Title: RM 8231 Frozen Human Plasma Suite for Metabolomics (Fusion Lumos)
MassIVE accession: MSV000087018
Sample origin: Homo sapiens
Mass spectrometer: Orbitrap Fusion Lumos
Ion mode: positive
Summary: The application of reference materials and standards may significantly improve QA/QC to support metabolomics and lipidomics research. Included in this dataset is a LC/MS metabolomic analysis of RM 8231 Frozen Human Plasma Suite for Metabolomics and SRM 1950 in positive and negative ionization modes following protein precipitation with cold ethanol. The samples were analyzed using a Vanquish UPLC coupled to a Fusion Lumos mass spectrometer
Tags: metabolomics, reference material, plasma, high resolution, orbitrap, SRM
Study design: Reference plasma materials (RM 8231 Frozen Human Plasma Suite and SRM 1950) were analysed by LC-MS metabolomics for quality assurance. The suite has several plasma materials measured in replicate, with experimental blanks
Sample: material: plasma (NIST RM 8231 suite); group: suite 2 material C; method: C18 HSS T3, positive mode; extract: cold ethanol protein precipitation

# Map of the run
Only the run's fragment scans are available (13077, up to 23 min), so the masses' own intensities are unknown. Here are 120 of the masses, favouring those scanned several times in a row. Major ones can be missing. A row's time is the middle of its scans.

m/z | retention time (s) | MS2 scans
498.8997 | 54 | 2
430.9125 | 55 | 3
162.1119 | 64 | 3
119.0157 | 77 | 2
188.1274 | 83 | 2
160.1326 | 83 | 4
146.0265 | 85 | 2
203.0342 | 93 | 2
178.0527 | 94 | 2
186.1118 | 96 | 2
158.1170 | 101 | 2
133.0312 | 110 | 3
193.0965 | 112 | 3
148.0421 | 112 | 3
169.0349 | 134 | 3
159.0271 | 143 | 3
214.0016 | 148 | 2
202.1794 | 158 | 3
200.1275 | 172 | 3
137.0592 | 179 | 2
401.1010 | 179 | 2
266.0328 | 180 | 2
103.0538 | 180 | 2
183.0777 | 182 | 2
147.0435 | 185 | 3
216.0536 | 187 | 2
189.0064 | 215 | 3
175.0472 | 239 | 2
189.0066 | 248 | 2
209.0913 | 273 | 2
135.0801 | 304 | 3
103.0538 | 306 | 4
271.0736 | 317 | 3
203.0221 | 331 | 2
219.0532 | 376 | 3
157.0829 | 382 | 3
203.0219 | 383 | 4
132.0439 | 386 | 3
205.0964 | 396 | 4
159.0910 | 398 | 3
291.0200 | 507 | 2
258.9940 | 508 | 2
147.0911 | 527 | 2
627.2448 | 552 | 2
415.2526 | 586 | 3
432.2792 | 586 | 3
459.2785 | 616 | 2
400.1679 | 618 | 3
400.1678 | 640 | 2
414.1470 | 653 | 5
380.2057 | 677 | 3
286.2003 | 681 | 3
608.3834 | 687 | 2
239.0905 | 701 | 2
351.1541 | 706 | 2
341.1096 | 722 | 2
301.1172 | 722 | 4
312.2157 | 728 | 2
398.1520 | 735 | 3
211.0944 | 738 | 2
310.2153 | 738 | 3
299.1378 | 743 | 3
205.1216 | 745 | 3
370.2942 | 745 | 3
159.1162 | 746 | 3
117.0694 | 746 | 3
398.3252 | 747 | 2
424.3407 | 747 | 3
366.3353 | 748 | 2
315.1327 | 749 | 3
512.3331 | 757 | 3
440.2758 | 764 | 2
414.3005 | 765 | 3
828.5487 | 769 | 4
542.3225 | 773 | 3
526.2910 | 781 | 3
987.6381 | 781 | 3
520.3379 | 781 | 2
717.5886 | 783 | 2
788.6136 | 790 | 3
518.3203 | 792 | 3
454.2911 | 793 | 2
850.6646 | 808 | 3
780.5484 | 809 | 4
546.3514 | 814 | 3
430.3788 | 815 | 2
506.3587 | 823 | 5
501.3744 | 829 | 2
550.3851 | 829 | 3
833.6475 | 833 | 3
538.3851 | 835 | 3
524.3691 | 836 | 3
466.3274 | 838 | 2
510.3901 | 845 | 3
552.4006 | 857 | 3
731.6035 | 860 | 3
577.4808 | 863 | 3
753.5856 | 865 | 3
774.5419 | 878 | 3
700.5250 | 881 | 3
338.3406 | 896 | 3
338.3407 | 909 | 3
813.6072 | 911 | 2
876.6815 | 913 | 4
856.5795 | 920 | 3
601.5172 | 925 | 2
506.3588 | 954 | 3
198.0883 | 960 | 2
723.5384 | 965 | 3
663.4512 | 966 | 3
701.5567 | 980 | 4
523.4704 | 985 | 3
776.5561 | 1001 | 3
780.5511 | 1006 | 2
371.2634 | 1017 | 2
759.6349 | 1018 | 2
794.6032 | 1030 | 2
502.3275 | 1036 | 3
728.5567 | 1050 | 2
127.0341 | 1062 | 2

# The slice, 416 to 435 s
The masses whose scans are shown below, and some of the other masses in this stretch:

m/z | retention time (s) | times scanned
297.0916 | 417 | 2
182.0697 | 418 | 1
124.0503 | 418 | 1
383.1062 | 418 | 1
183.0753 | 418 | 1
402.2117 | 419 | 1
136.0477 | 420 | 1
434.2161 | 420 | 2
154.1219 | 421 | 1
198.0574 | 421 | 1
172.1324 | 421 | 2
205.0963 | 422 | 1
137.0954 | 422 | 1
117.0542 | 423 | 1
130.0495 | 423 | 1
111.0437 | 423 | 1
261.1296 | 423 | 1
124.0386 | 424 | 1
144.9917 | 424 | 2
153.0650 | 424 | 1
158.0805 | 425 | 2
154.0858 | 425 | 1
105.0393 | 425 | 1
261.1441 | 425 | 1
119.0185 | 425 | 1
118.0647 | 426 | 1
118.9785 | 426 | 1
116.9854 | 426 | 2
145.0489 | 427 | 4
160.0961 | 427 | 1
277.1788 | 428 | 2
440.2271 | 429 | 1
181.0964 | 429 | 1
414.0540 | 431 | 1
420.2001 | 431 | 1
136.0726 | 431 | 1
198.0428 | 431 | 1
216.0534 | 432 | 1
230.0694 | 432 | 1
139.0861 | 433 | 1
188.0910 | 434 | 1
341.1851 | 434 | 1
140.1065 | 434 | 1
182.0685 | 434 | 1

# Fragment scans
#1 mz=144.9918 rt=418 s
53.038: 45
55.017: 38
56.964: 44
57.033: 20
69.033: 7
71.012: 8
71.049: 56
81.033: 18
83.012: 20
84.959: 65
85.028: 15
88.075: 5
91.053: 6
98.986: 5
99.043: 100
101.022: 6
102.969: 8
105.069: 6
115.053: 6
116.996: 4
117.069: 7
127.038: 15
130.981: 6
Fragments with one fitting formula: 83.012 C4H3O2+, 71.012 C3H3O2+. No formula scored well. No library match.

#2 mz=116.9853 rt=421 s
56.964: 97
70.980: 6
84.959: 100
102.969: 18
Reads as inorganic or metal-containing ion.

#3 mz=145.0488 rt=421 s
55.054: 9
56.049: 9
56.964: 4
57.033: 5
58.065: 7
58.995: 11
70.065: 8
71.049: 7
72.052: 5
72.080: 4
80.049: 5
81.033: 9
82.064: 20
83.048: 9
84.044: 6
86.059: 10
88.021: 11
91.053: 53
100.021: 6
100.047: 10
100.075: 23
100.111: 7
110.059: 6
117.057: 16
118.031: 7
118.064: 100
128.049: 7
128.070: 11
Tentative composition C6H9O4+. Much of the strong signal is not assigned to this ion.

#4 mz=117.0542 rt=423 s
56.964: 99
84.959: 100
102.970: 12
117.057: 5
Tentative composition C5H9O3+. This spectrum alone may not be enough to confirm it. Much of the strong signal is not assigned to this ion.

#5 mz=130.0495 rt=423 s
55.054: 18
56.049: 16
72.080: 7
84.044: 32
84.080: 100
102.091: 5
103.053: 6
C5H8NO3+; most likely C5H7NO3 as [M+H]+. No structure assigned. Much of the strong signal is not assigned to this ion.

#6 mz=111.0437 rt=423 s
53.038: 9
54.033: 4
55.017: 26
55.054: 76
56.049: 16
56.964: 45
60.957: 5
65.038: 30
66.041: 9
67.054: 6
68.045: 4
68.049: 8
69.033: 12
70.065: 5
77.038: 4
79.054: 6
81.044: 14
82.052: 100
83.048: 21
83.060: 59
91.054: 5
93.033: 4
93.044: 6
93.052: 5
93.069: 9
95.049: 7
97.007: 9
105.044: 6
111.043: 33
C6H7O2+; most likely C6H6O2 as [M+H]+. No structure assigned.

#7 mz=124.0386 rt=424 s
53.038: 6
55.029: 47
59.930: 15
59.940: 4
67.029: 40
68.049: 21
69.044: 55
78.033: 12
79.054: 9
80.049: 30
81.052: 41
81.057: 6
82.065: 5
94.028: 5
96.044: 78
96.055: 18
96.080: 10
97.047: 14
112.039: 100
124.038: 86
C6H6NO2+; most likely C6H5NO2 as [M+H]+. No structure assigned.

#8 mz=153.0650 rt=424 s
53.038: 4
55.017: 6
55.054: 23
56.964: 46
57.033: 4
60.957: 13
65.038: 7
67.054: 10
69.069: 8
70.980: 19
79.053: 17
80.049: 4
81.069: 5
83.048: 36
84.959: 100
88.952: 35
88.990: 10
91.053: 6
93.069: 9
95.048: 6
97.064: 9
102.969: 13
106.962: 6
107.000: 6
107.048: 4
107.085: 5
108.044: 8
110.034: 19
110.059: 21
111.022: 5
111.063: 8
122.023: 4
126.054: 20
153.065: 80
Tentative composition C7H9N2O2+. This scan alone may not settle the call. Much of the strong signal is not assigned to this ion.

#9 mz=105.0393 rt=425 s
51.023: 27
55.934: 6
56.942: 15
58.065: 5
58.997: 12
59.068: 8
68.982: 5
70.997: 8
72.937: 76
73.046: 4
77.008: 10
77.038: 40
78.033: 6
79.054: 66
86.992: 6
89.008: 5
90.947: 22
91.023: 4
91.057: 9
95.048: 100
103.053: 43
Losses from the precursor: C2H4 to 77.008, C2H6O to 58.997. No formula scored well. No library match.

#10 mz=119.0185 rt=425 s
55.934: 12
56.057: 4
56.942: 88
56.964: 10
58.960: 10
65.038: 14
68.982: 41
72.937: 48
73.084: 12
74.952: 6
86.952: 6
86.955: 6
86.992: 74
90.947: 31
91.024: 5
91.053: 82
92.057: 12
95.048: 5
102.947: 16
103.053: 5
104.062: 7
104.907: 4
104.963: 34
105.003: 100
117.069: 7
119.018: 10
Reads as inorganic or metal-containing ion.

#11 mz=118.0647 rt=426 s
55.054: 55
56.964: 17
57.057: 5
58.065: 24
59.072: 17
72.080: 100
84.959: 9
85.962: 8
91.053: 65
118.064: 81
Tentative composition C8H8N+.

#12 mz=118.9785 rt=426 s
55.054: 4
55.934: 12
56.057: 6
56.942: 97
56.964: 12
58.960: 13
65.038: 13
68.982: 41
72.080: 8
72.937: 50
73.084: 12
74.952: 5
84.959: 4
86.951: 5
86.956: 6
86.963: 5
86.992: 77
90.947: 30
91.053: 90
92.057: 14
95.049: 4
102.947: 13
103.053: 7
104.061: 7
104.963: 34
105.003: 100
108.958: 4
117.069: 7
Reads as iron adduct ion (FeC2H7O2+).

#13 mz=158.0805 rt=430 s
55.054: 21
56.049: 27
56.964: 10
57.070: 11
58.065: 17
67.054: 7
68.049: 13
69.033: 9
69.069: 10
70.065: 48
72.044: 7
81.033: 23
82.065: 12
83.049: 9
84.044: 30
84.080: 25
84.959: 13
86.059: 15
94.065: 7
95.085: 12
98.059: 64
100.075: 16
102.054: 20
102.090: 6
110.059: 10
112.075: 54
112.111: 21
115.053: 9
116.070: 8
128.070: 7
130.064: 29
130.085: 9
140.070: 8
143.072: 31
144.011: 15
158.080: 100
Ion formula C7H12NO3+; adduct and structure open.
Fragment ions:
- 55.054 C4H7+
- 56.049 C3H6N+
- 57.070 C4H9+
- 58.065 C3H8N+
- 67.054 C5H7+ loss of C2H5NO3
- 68.049 C4H6N+ loss of C3H6O3
- 69.033 C4H5O+ loss of C3H7NO2
- 69.069 C5H9+ loss of C2H3NO3
- 70.065 C4H8N+ loss of C3H4O3
- 72.044 C3H6NO+ loss of C4H6O2
- 81.033 C5H5O+ loss of C2H7NO2
- 82.065 C5H8N+ loss of C2H4O3
- 83.049 C5H7O+ loss of C2H5NO2
- 84.044 C4H6NO+ loss of C3H6O2
- 84.080 C5H10N+ loss of C2H2O3
- 86.059 C4H8NO+ loss of C3H4O2
- 94.065 C6H8N+ loss of CH2O2 + H2O
- 98.059 C5H8NO+ loss of C2H4O2
- 100.075 C5H10NO+ loss of C2H2O2
- 102.054 C4H8NO2+ loss of C3H4O
- 102.090 C5H12NO+ loss of C2O2
- 110.059 C6H8NO+ loss of CH4O2
- 112.075 C6H10NO+ loss of CH2O2
- 116.070 C5H10NO2+ loss of C2H2O
- 128.070 C6H10NO2+ loss of CH2O
- 130.085 C6H12NO2+ loss of CO
- 140.070 C7H10NO2+ loss of H2O
- 158.080 C7H12NO3+ (precursor)

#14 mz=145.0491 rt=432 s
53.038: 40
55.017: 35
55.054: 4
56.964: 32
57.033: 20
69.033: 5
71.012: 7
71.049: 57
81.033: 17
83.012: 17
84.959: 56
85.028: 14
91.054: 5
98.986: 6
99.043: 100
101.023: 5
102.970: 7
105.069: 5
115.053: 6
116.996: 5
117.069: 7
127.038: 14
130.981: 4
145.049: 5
Ion formula C6H9O4+; adduct and structure open.
Fragment ions:
- 53.038 C4H5+ loss of C2H4O4
- 55.017 C3H3O+ loss of C3H6O3
- 55.054 C4H7+ loss of C2H2O4
- 57.033 C3H5O+ loss of C3H4O3
- 69.033 C4H5O+ loss of C2H4O3
- 71.012 C3H3O2+ loss of C3H6O2
- 71.049 C4H7O+ loss of C2H2O3
- 81.033 C5H5O+ loss of CH2O2 + H2O
- 83.012 C4H3O2+ loss of C2H6O2
- 85.028 C4H5O2+ loss of C2H4O2
- 99.043 C5H7O2+ loss of CH2O2
- 101.023 C4H5O3+ loss of C2H4O
- 127.038 C6H7O3+ loss of H2O
- 145.049 C6H9O4+ (precursor)

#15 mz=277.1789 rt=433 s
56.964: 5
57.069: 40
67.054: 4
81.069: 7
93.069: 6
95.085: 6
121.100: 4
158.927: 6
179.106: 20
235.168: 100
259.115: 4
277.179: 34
Ion formula C17H25O3+; adduct and structure open.
Fragment ions:
- 57.069 C4H9+
- 67.054 C5H7+
- 81.069 C6H9+
- 93.069 C7H9+
- 95.085 C7H11+
- 121.100 C9H13+
- 179.106 C11H15O2+ loss of C6H10O
- 235.168 C15H23O2+ loss of C2H2O
- 277.179 C17H25O3+ (precursor)

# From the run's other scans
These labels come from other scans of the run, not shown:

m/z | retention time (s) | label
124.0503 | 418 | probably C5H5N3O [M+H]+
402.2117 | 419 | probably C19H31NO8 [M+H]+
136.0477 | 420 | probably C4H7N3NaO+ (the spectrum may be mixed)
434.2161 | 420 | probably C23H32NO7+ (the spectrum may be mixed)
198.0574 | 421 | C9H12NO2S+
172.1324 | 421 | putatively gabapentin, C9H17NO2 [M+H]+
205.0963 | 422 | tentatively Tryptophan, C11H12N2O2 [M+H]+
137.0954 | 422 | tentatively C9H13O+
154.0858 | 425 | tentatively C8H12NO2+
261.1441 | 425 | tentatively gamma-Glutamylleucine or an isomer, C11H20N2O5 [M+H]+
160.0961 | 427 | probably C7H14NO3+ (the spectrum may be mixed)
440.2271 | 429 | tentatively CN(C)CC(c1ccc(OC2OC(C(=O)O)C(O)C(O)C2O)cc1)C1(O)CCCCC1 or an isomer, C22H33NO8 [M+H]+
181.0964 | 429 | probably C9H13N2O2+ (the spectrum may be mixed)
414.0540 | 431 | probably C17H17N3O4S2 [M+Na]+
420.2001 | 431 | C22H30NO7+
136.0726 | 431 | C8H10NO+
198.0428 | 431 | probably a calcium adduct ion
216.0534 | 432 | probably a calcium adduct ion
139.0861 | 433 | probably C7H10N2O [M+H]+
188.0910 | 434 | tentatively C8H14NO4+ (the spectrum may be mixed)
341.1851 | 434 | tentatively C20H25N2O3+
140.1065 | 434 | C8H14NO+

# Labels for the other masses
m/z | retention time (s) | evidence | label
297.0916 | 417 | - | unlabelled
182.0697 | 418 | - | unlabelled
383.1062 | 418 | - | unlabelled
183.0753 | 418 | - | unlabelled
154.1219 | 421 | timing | probably [M+H-H2O]+ of the molecule that gives 172.1324 (putatively gabapentin)
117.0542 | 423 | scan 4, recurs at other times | tentatively C5H9O3+ (the spectrum may be mixed) (perhaps background, or a peak's tail)
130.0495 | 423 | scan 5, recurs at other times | probably C5H7NO3 [M+H]+ (the spectrum may be mixed) (perhaps background, or a peak's tail)
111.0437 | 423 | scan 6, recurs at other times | probably C6H6O2 [M+H]+ (perhaps background, or a peak's tail)
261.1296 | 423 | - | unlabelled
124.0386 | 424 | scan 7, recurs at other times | probably C6H5NO2 [M+H]+ (perhaps background, or a peak's tail)
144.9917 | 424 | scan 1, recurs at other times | unlabelled (perhaps background, or a peak's tail)
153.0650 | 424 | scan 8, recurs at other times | tentatively C7H9N2O2+ (the spectrum may be mixed) (perhaps background, or a peak's tail)
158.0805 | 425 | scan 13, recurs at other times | C7H12NO3+ (perhaps background, or a peak's tail)
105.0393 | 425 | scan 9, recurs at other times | unlabelled (perhaps background, or a peak's tail)
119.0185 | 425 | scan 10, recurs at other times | probably an inorganic or metal-containing ion (perhaps background, or a peak's tail)
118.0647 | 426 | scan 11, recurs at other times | tentatively C8H8N+ (perhaps background, or a peak's tail)
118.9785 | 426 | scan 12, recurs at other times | probably an iron adduct ion (perhaps background, or a peak's tail)
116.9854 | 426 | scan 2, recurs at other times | probably an inorganic or metal-containing ion (perhaps background, or a peak's tail)
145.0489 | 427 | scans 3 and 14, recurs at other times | tentatively C6H9O4+ (the spectrum may be mixed) (perhaps background, or a peak's tail)
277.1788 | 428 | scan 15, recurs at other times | C17H25O3+ (perhaps background, or a peak's tail)
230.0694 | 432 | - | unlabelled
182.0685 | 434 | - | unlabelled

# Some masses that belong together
- At 421 s, 2 masses probably come from one molecule, putatively gabapentin (C9H17NO2): 172.1324 [M+H]+ and 154.1219 [M+H-H2O]+.